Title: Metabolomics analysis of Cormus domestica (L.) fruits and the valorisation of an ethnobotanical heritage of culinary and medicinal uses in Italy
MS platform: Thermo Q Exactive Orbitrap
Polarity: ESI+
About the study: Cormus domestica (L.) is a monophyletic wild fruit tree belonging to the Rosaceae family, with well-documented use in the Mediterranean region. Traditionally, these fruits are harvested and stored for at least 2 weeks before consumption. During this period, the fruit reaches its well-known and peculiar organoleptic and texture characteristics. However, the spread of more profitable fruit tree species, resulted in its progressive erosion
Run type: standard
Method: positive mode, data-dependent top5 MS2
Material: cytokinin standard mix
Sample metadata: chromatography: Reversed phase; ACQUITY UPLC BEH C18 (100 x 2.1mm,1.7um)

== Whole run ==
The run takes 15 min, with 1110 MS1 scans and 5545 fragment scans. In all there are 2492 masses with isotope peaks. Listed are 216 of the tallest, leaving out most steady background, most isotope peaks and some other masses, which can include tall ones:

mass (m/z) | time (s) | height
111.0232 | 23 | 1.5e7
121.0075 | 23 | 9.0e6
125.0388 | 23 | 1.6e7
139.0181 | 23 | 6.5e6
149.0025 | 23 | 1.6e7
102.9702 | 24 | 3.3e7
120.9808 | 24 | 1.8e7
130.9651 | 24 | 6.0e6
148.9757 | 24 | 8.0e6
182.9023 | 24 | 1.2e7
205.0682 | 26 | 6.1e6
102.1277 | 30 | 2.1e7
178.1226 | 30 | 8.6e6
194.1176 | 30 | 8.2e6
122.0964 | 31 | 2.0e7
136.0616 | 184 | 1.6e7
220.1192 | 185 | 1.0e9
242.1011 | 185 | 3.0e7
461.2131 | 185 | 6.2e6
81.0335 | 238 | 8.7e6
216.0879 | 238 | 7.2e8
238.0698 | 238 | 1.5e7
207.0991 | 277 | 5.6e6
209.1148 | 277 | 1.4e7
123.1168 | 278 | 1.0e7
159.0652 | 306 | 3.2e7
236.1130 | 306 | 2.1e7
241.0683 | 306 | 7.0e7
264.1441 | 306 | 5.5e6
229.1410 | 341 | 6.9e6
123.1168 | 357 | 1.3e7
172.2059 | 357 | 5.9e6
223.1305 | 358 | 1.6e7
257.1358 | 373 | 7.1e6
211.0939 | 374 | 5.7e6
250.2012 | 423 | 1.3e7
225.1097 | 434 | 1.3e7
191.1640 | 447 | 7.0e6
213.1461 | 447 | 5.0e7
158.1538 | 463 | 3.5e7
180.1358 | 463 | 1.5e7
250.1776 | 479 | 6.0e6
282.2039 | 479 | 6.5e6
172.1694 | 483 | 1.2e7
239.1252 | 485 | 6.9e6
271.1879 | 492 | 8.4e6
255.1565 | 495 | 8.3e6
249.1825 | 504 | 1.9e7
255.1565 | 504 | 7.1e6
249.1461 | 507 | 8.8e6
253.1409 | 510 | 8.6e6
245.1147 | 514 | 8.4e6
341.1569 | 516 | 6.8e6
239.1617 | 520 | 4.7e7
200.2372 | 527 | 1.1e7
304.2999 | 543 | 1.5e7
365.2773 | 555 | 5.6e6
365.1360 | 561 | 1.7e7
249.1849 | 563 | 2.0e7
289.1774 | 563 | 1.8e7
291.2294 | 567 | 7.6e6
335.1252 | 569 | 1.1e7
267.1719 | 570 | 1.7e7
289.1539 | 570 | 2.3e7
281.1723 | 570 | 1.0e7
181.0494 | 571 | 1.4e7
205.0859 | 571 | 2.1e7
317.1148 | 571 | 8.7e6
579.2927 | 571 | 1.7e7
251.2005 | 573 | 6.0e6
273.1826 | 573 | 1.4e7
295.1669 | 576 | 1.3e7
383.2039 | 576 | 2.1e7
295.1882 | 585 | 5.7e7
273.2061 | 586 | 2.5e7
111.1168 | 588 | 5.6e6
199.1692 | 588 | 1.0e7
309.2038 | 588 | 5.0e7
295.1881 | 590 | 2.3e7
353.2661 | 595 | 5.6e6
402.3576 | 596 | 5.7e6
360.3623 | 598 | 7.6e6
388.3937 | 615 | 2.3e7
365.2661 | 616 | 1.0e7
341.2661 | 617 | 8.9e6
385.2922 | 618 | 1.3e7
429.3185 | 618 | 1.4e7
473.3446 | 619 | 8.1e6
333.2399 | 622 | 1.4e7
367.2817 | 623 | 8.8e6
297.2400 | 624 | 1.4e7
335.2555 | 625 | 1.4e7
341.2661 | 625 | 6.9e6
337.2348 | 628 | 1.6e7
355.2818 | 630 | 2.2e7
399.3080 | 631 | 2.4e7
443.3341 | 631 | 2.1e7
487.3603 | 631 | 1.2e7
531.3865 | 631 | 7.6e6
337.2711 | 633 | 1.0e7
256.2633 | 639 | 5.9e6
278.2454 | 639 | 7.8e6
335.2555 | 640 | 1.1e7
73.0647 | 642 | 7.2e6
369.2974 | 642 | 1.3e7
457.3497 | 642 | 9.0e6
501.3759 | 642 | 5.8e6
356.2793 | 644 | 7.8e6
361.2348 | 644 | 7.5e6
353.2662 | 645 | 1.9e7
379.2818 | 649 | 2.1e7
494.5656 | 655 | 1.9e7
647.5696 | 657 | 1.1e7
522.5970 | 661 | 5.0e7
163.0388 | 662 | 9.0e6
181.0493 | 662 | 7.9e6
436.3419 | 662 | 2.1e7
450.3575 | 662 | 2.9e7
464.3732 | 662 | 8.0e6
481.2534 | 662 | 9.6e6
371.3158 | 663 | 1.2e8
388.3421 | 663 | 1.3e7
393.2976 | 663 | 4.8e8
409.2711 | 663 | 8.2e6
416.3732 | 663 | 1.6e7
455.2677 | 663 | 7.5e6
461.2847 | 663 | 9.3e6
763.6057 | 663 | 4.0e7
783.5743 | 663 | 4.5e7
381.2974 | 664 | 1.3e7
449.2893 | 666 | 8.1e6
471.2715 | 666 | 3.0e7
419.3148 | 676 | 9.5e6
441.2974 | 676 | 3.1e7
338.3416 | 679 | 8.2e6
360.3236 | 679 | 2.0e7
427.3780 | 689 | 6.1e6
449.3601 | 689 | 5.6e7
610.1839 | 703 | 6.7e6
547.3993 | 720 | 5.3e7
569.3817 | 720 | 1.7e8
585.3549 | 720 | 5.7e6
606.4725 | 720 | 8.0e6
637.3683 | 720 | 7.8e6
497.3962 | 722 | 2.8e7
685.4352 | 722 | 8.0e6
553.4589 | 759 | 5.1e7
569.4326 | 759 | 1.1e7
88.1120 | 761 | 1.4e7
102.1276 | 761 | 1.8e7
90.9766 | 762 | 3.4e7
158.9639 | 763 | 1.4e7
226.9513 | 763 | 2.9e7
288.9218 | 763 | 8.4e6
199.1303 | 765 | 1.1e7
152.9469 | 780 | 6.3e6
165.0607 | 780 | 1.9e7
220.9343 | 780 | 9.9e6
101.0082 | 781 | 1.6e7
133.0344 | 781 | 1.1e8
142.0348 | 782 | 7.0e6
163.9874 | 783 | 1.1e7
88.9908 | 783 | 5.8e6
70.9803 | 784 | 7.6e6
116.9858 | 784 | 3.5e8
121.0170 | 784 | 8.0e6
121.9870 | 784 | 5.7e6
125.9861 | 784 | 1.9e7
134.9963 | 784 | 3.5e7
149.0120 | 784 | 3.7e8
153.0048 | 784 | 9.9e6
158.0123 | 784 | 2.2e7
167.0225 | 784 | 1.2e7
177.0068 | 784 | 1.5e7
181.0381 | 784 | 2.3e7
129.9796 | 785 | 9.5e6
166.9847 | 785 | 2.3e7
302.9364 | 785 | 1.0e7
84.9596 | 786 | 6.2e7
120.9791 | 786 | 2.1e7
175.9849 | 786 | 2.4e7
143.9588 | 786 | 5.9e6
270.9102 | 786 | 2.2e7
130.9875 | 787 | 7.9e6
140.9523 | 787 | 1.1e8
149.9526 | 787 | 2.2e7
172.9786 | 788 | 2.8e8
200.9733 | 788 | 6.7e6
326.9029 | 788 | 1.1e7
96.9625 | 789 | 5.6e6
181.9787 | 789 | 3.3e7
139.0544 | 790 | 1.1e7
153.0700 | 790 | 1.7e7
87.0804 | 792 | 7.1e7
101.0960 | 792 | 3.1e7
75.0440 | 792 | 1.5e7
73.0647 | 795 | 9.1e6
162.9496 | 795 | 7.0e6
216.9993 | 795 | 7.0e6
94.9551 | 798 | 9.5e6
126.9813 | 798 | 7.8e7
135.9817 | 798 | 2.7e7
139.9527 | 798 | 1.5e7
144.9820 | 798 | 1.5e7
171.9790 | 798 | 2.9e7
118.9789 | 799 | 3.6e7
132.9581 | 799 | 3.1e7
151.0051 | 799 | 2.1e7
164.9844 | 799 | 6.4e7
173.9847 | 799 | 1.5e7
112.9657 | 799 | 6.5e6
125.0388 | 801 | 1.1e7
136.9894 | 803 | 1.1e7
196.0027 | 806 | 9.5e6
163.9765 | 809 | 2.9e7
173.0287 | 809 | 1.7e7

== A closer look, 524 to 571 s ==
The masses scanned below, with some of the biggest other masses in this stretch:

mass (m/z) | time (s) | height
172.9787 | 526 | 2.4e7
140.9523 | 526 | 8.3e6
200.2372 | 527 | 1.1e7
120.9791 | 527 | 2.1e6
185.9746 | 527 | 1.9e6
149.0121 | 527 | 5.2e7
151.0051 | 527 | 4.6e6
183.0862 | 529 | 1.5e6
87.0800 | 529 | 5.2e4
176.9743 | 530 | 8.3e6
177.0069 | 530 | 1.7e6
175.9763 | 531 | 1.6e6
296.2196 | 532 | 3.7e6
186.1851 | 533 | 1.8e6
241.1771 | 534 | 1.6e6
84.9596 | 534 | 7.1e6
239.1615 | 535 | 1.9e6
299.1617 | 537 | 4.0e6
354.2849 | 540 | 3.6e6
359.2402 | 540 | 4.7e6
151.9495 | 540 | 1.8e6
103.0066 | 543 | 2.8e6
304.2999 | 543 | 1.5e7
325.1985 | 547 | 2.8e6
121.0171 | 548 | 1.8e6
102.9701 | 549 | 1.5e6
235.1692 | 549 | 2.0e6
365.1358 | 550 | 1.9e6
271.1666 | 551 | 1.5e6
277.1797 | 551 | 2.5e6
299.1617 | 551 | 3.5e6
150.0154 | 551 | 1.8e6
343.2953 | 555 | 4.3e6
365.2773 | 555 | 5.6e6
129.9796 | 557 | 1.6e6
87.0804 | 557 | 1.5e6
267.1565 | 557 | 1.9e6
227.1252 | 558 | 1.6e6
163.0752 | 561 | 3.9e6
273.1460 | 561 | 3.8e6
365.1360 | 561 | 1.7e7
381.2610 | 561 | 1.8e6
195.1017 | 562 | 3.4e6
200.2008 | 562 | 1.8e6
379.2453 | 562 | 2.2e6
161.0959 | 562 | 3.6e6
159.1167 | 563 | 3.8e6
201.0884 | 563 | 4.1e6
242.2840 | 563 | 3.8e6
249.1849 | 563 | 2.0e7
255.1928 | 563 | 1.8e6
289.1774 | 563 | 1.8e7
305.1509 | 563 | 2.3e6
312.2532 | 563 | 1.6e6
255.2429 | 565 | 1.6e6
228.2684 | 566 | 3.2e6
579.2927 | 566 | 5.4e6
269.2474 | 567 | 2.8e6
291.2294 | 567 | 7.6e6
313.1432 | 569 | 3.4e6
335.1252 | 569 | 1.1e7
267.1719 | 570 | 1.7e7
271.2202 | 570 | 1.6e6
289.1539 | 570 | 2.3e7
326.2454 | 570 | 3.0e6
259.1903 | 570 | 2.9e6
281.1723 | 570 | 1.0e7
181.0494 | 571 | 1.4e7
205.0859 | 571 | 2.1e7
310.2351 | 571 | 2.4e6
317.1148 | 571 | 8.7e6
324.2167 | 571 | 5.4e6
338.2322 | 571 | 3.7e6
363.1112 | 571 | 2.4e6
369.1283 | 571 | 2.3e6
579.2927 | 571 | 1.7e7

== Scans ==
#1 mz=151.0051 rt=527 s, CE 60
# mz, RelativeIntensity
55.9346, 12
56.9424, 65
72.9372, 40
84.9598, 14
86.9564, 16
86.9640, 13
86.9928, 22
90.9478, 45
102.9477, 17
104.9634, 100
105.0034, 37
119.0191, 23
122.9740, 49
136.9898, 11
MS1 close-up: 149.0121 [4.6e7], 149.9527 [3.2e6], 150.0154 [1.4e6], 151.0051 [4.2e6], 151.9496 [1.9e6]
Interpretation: Likely inorganic or metal-containing ion.

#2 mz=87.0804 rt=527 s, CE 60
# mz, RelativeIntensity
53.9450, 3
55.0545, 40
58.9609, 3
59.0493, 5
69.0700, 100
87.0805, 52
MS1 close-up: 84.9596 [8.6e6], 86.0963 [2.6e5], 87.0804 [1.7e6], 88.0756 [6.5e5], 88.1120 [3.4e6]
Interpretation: Ion C5H11O+, likely [M+H]+ of C5H10O; structure open. Likely class: Organooxygen compounds.
Chance of each structure for C5H10O [M+H]+:
Pentanal, CCCCC=O (0.37)
Isovaleraldehyde, CC(C)CC=O (0.07)
2-methylbutanal, CCC(C)C=O (0.06)
2-methyl-3-buten-2-ol, C=CC(C)(C)O (0.05)
something else (0.45)
Peak formulas, by exact mass:
m/z 55.0545 C4H7+
m/z 59.0493 C3H7O+
m/z 69.0700 C5H9+
m/z 87.0805 precursor

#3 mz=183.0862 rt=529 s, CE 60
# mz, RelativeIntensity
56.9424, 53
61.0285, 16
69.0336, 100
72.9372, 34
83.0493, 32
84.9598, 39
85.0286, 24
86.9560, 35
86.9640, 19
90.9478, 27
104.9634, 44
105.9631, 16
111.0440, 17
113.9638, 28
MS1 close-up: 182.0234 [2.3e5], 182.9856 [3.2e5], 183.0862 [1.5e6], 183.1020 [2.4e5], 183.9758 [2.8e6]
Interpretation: [M+H]+ of C6H14O6; a weak lead is Mannitol, OCC(O)C(O)C(O)C(O)CO or something close to it. Much of the strong signal is not assigned to this ion. The spectrum may be mixed.

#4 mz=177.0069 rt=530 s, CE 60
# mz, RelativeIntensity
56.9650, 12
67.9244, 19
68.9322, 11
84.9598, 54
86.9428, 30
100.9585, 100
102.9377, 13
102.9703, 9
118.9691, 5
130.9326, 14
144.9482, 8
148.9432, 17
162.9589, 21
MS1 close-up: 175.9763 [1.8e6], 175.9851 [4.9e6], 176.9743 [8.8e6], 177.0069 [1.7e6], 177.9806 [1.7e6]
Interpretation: Likely inorganic or metal-containing ion. The spectrum may be mixed.

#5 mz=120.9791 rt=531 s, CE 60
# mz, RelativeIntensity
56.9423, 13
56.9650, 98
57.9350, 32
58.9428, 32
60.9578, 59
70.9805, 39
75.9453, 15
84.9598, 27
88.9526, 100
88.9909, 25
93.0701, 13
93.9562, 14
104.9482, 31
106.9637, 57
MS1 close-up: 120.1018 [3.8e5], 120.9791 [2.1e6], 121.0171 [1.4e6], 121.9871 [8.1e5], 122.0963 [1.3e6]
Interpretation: Likely inorganic or metal-containing ion. The spectrum may be mixed.

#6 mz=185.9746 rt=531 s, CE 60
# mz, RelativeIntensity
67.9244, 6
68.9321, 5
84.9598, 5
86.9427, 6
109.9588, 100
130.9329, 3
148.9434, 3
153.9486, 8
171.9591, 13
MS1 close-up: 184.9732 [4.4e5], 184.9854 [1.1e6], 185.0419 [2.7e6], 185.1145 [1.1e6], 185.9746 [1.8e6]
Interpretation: Likely inorganic or metal-containing ion.

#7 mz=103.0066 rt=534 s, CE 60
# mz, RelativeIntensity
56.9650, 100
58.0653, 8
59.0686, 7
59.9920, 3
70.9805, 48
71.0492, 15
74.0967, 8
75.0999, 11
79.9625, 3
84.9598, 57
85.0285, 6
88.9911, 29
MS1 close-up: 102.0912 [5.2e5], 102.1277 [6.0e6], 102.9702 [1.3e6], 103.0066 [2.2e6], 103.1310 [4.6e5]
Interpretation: Likely inorganic or metal-containing ion. The spectrum may be mixed.

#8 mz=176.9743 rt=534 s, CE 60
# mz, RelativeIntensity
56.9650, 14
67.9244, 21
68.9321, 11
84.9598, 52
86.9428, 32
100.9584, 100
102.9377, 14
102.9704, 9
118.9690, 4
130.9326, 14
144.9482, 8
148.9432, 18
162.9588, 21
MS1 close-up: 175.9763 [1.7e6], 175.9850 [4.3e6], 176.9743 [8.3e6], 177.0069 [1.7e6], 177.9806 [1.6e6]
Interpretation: Likely inorganic or metal-containing ion.

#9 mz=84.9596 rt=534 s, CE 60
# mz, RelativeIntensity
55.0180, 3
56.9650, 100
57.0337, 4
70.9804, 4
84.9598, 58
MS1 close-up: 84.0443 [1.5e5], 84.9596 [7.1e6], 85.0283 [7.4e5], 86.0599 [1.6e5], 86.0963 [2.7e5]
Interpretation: Likely inorganic or metal-containing ion.

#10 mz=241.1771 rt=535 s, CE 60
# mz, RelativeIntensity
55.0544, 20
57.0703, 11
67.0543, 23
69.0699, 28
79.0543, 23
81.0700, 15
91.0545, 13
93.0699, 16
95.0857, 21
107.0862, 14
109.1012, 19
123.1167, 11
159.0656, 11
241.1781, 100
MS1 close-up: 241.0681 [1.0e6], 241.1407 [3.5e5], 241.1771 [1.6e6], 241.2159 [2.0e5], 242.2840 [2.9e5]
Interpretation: Ion C12H26NaO3+, likely [M+Na]+ of C12H26O3; structure open. The spectrum may be mixed.
Peak formulas, by exact mass:
m/z 55.0544 C4H7+
m/z 57.0703 C4H9+
m/z 67.0543 C5H7+
m/z 69.0699 C5H9+
m/z 79.0543 C6H7+
m/z 81.0700 C6H9+
m/z 93.0699 C7H9+
m/z 95.0857 C7H11+
m/z 107.0862 C8H11+
m/z 109.1012 C8H13+
m/z 123.1167 C9H15+
m/z 241.1781 precursor

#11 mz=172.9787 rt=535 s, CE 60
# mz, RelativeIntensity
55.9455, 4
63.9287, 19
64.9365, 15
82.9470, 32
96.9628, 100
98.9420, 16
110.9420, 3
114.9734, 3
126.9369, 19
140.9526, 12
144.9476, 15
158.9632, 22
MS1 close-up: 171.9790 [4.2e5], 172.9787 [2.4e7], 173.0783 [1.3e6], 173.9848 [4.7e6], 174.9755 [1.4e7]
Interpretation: Likely inorganic or metal-containing ion.

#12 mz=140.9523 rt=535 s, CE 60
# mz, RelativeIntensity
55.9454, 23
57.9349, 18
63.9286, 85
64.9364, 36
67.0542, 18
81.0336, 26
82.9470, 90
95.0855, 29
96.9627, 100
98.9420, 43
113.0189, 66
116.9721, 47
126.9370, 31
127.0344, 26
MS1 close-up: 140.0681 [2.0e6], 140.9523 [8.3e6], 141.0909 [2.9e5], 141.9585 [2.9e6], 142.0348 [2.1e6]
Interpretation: Likely inorganic or metal-containing ion. This scan alone may not settle the call.

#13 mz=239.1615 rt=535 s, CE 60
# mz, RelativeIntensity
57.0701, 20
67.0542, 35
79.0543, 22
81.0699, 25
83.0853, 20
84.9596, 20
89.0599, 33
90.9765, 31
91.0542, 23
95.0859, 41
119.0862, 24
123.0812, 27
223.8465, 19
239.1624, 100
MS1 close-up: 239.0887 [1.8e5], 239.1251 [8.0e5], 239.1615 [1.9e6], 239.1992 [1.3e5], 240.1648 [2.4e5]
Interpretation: Ion C12H24NaO3+, likely [M+Na]+ of C12H24O3; structure open. This scan alone may not settle the call.
Peak formulas, by exact mass:
m/z 57.0701 C4H9+
m/z 67.0542 C5H7+
m/z 79.0543 C6H7+
m/z 81.0699 C6H9+
m/z 83.0853 C6H11+
m/z 91.0542 C7H7+
m/z 95.0859 C7H11+
m/z 119.0862 C9H11+
m/z 123.0812 C8H11O+
m/z 239.1624 precursor

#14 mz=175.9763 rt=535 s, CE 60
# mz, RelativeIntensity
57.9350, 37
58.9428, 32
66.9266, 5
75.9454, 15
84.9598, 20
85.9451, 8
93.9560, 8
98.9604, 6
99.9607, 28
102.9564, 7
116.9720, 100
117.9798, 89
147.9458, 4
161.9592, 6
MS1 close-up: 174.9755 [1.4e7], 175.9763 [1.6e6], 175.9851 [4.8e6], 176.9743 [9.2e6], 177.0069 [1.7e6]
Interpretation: Likely inorganic or metal-containing ion. The spectrum may be mixed.

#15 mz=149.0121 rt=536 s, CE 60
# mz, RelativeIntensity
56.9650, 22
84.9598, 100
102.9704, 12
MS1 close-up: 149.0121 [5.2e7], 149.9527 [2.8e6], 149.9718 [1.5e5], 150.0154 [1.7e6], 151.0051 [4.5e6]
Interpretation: Likely calcium adduct ion: CaC3H9O4+.

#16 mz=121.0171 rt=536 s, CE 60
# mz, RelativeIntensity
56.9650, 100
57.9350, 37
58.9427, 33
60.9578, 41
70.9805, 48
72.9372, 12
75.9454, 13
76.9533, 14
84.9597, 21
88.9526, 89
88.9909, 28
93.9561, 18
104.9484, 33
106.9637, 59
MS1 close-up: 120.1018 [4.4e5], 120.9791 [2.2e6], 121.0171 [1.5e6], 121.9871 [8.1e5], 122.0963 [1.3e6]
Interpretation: Likely inorganic or metal-containing ion. The spectrum may be mixed.

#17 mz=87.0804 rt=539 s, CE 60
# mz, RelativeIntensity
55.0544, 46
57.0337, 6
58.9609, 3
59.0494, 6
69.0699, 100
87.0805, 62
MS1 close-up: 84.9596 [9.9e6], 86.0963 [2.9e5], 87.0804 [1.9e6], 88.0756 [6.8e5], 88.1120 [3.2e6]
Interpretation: Ion C5H11O+, likely [M+H]+ of C5H10O; structure open. Likely class: Organooxygen compounds.
Chance of each structure for C5H10O [M+H]+:
Pentanal, CCCCC=O (0.37)
Isovaleraldehyde, CC(C)CC=O (0.07)
2-methylbutanal, CCC(C)C=O (0.06)
2-methyl-3-buten-2-ol, C=CC(C)(C)O (0.05)
something else (0.45)
Peak formulas, by exact mass:
m/z 55.0544 C4H7+
m/z 57.0337 C3H5O+
m/z 59.0494 C3H7O+
m/z 69.0699 C5H9+
m/z 87.0805 precursor

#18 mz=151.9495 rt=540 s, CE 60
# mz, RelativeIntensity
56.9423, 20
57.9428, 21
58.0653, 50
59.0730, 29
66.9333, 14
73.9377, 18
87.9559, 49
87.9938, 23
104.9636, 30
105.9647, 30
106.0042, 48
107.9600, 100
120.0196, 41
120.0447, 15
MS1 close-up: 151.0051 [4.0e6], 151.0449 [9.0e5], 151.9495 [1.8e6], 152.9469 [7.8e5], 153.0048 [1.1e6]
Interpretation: Precursor loses CO2 to 107.9600. Formula: undetermined. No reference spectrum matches.

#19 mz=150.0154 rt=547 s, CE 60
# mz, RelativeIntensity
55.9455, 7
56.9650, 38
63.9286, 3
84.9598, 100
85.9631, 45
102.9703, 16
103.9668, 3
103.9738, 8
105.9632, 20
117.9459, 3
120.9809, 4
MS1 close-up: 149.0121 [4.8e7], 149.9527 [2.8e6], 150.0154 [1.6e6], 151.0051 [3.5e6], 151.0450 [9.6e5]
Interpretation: Likely inorganic or metal-containing ion. The spectrum may be mixed.

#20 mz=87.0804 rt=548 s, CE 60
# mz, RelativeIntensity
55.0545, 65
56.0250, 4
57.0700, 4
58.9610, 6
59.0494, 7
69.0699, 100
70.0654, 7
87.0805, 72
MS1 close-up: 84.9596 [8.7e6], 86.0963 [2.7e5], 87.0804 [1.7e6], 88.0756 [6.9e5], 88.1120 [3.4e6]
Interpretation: Ion C5H11O+, likely [M+H]+ of C5H10O; structure open. Likely class: Organooxygen compounds.
Chance of each structure for C5H10O [M+H]+:
Pentanal, CCCCC=O (0.06)
2-Pentanone, CCCC(C)=O (0.05)
Isovaleraldehyde, CC(C)CC=O (0.05)
something else (0.84)
Peak formulas, by exact mass:
m/z 55.0545 C4H7+
m/z 57.0700 C4H9+
m/z 59.0494 C3H7O+
m/z 69.0699 C5H9+
m/z 87.0805 precursor

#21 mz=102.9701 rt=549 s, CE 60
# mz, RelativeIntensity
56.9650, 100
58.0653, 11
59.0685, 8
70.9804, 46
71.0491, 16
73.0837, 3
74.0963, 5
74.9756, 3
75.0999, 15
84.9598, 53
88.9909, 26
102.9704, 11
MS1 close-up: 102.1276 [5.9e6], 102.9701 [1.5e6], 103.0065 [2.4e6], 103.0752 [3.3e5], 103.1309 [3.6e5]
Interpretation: Likely calcium adduct ion: CaCH3O3+. The spectrum may be mixed.

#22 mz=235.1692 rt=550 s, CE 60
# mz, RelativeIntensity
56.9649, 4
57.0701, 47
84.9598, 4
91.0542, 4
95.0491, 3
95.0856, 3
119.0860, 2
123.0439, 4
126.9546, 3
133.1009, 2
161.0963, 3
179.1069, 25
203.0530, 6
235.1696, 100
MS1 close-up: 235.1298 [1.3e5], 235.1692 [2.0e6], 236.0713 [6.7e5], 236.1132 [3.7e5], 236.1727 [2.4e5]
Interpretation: Tentatively 3,5-Ditert-butyl-4-hydroxybenzaldehyde, CC(C)(C)c1cc(C=O)cc(C(C)(C)C)c1O (C15H22O2, [M+H]+).
Chance of each structure for C15H22O2 [M+H]+:
3,5-Ditert-butyl-4-hydroxybenzaldehyde, CC(C)(C)c1cc(C=O)cc(C(C)(C)C)c1O (0.52)
3,5-Di-tert-butylsalicylaldehyde, CC(C)(C)c1cc(C=O)c(O)c(C(C)(C)C)c1 (0.12)
something else (0.36)
Peak formulas, by exact mass:
m/z 57.0701 C4H9+
m/z 91.0542 C7H7+
m/z 95.0491 C6H7O+
m/z 95.0856 C7H11+
m/z 123.0439 C7H7O2+
m/z 133.1009 C10H13+
m/z 161.0963 C11H13O+
m/z 179.1069 C11H15O2+
m/z 235.1696 precursor

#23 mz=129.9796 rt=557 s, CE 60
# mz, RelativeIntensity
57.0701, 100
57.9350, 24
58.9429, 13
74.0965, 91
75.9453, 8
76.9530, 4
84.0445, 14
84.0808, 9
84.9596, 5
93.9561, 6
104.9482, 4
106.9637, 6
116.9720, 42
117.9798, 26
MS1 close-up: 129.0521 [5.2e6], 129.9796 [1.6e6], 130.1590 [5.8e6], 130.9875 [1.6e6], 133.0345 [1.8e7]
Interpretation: Formula: undetermined. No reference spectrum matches. The spectrum may be mixed.

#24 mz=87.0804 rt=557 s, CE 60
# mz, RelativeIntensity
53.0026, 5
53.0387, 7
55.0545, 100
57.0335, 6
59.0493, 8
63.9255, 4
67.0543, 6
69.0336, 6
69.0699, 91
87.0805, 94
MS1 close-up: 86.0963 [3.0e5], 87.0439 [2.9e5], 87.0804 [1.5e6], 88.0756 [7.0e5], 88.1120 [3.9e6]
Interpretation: Ion C5H11O+, likely [M+H]+ of C5H10O; structure open. Likely class: Organooxygen compounds.
Chance of each structure for C5H10O [M+H]+:
Pentanal, CCCCC=O (0.06)
2-Pentanone, CCCC(C)=O (0.05)
Isovaleraldehyde, CC(C)CC=O (0.05)
something else (0.84)
Peak formulas, by exact mass:
m/z 53.0387 C4H5+
m/z 55.0545 C4H7+
m/z 57.0335 C3H5O+
m/z 59.0493 C3H7O+
m/z 69.0699 C5H9+
m/z 87.0805 precursor

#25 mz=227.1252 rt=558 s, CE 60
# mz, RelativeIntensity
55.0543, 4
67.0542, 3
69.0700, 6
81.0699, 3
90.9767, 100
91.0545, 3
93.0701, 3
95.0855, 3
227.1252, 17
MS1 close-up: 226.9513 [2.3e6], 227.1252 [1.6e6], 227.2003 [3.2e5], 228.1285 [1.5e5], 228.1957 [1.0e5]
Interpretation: Ion formula probably C10H20NaO4+. This spectrum alone may not be enough to confirm it. Much of the strong signal is not assigned to this ion. The spectrum may be mixed.

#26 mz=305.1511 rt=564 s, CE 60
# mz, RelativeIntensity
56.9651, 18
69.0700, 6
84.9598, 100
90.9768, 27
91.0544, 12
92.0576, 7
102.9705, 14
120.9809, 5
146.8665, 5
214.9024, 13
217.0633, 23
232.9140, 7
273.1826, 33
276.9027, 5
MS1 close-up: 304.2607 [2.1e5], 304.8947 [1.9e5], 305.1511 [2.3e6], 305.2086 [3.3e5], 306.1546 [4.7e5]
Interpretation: Formula: undetermined. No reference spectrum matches.

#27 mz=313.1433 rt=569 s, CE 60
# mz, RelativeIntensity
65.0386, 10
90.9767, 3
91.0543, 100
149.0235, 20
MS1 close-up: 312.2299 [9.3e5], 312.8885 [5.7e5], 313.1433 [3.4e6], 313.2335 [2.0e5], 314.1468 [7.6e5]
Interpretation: Likely Benzyl butyl phthalate, CCCCOC(=O)c1ccccc1C(=O)OCc1ccccc1 or a close isomer (C19H20O4, [M+H]+). Likely class: Benzene and substituted derivatives.
Peak formulas, by exact mass:
m/z 65.0386 C5H5+
m/z 91.0543 C7H7+
m/z 149.0235 C8H5O3+

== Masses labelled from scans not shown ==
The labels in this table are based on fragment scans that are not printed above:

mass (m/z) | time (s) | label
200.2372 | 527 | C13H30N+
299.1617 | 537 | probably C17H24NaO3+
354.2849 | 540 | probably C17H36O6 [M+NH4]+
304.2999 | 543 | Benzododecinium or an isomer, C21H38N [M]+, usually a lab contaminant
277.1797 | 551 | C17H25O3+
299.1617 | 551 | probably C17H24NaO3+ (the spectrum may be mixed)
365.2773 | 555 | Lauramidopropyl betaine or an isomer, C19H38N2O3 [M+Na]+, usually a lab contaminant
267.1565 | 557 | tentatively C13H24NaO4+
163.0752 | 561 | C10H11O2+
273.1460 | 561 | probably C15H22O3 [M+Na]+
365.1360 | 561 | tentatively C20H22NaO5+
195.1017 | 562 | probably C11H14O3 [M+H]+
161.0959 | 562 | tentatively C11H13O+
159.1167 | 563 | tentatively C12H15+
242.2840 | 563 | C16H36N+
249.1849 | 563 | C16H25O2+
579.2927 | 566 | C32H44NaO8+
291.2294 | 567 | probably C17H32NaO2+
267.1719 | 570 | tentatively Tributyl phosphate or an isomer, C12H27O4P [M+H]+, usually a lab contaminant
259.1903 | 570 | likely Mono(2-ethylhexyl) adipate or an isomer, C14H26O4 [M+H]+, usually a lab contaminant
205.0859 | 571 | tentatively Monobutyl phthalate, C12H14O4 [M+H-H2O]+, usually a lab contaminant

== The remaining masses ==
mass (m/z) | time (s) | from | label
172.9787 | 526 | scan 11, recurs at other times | probably an inorganic or metal-containing ion (perhaps background, or a peak's tail)
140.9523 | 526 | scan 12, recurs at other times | probably an inorganic or metal-containing ion (perhaps background, or a peak's tail)
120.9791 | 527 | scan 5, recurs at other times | probably an inorganic or metal-containing ion (perhaps background, or a peak's tail)
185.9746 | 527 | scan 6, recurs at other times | probably an inorganic or metal-containing ion (perhaps background, or a peak's tail)
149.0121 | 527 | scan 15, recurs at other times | probably a calcium adduct ion (perhaps background, or a peak's tail)
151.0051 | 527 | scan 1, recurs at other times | probably an inorganic or metal-containing ion (perhaps background, or a peak's tail)
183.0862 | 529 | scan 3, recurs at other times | tentatively Mannitol or an isomer, C6H14O6 [M+H]+ (the spectrum may be mixed) (perhaps background, or a peak's tail)
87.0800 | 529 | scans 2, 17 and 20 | probably C5H10O [M+H]+
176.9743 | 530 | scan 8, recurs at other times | probably an inorganic or metal-containing ion (perhaps background, or a peak's tail)
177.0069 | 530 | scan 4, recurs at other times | probably an inorganic or metal-containing ion (perhaps background, or a peak's tail)
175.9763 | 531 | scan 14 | probably an inorganic or metal-containing ion
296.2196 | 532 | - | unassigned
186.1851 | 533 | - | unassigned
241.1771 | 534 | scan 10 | probably C12H26O3 [M+Na]+ (the spectrum may be mixed)
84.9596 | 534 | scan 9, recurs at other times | probably an inorganic or metal-containing ion (perhaps background, or a peak's tail)
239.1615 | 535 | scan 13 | probably C12H24O3 [M+Na]+
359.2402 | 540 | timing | probably [M+Na]+ of the molecule that gives 354.2849 (C17H36O6)
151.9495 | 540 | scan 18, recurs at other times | unassigned (perhaps background, or a peak's tail)
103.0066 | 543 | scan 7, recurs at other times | probably an inorganic or metal-containing ion (perhaps background, or a peak's tail)
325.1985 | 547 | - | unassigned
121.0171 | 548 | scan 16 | probably an inorganic or metal-containing ion
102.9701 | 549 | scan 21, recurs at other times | probably a calcium adduct ion (perhaps background, or a peak's tail)
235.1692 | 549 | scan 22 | tentatively 3,5-Ditert-butyl-4-hydroxybenzaldehyde, C15H22O2 [M+H]+, usually a lab contaminant
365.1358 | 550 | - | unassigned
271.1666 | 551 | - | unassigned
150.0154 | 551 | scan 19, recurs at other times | probably an inorganic or metal-containing ion (perhaps background, or a peak's tail)
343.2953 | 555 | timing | probably [M+H]+ of the molecule that gives 365.2773 (Lauramidopropyl betaine or an isomer), usually a lab contaminant
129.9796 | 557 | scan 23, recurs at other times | unassigned (perhaps background, or a peak's tail)
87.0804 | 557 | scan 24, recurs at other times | probably C5H10O [M+H]+ (perhaps background, or a peak's tail)
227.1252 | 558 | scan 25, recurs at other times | tentatively C10H20NaO4+ (the spectrum may be mixed) (perhaps background, or a peak's tail)
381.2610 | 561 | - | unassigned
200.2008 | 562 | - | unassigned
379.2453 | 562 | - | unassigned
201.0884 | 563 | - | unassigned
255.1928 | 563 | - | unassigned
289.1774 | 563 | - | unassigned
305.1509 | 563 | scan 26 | unassigned
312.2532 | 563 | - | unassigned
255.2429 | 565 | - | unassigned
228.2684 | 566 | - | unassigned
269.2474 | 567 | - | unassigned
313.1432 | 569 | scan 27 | likely Benzyl butyl phthalate or an isomer, C19H20O4 [M+H]+, usually a lab contaminant
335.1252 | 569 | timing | probably [M+Na]+ of the molecule that gives 313.1432 (likely Benzyl butyl phthalate or an isomer), usually a lab contaminant
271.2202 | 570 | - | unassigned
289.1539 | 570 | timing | probably [M+Na]+ of the molecule that gives 267.1719 (tentatively Tributyl phosphate or an isomer), usually a lab contaminant
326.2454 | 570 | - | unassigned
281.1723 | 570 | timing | probably [M+Na]+ of the molecule that gives 259.1903 (likely Mono(2-ethylhexyl) adipate or an isomer), usually a lab contaminant
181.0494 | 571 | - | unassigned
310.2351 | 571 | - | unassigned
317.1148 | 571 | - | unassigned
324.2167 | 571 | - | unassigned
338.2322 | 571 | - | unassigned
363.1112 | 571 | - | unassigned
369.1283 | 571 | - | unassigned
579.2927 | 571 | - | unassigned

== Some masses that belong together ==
- At 540 s, 2 masses probably come from one molecule, C17H36O6: 354.2849 [M+NH4]+ and 359.2402 [M+Na]+.
- At 555 s, 2 masses probably come from one molecule, Lauramidopropyl betaine or an isomer (C19H38N2O3), usually a lab contaminant: 365.2773 [M+Na]+ and 343.2953 [M+H]+.
- At 569 s, 2 masses probably come from one molecule, likely Benzyl butyl phthalate or an isomer (C19H20O4), usually a lab contaminant: 313.1432 [M+H]+ and 335.1252 [M+Na]+.
- At 570 s, 2 masses probably come from one molecule, tentatively Tributyl phosphate or an isomer (C12H27O4P), usually a lab contaminant: 267.1719 [M+H]+ and 289.1539 [M+Na]+.
- At 570 s, 2 masses probably come from one molecule, likely Mono(2-ethylhexyl) adipate or an isomer (C14H26O4), usually a lab contaminant: 259.1903 [M+H]+ and 281.1723 [M+Na]+.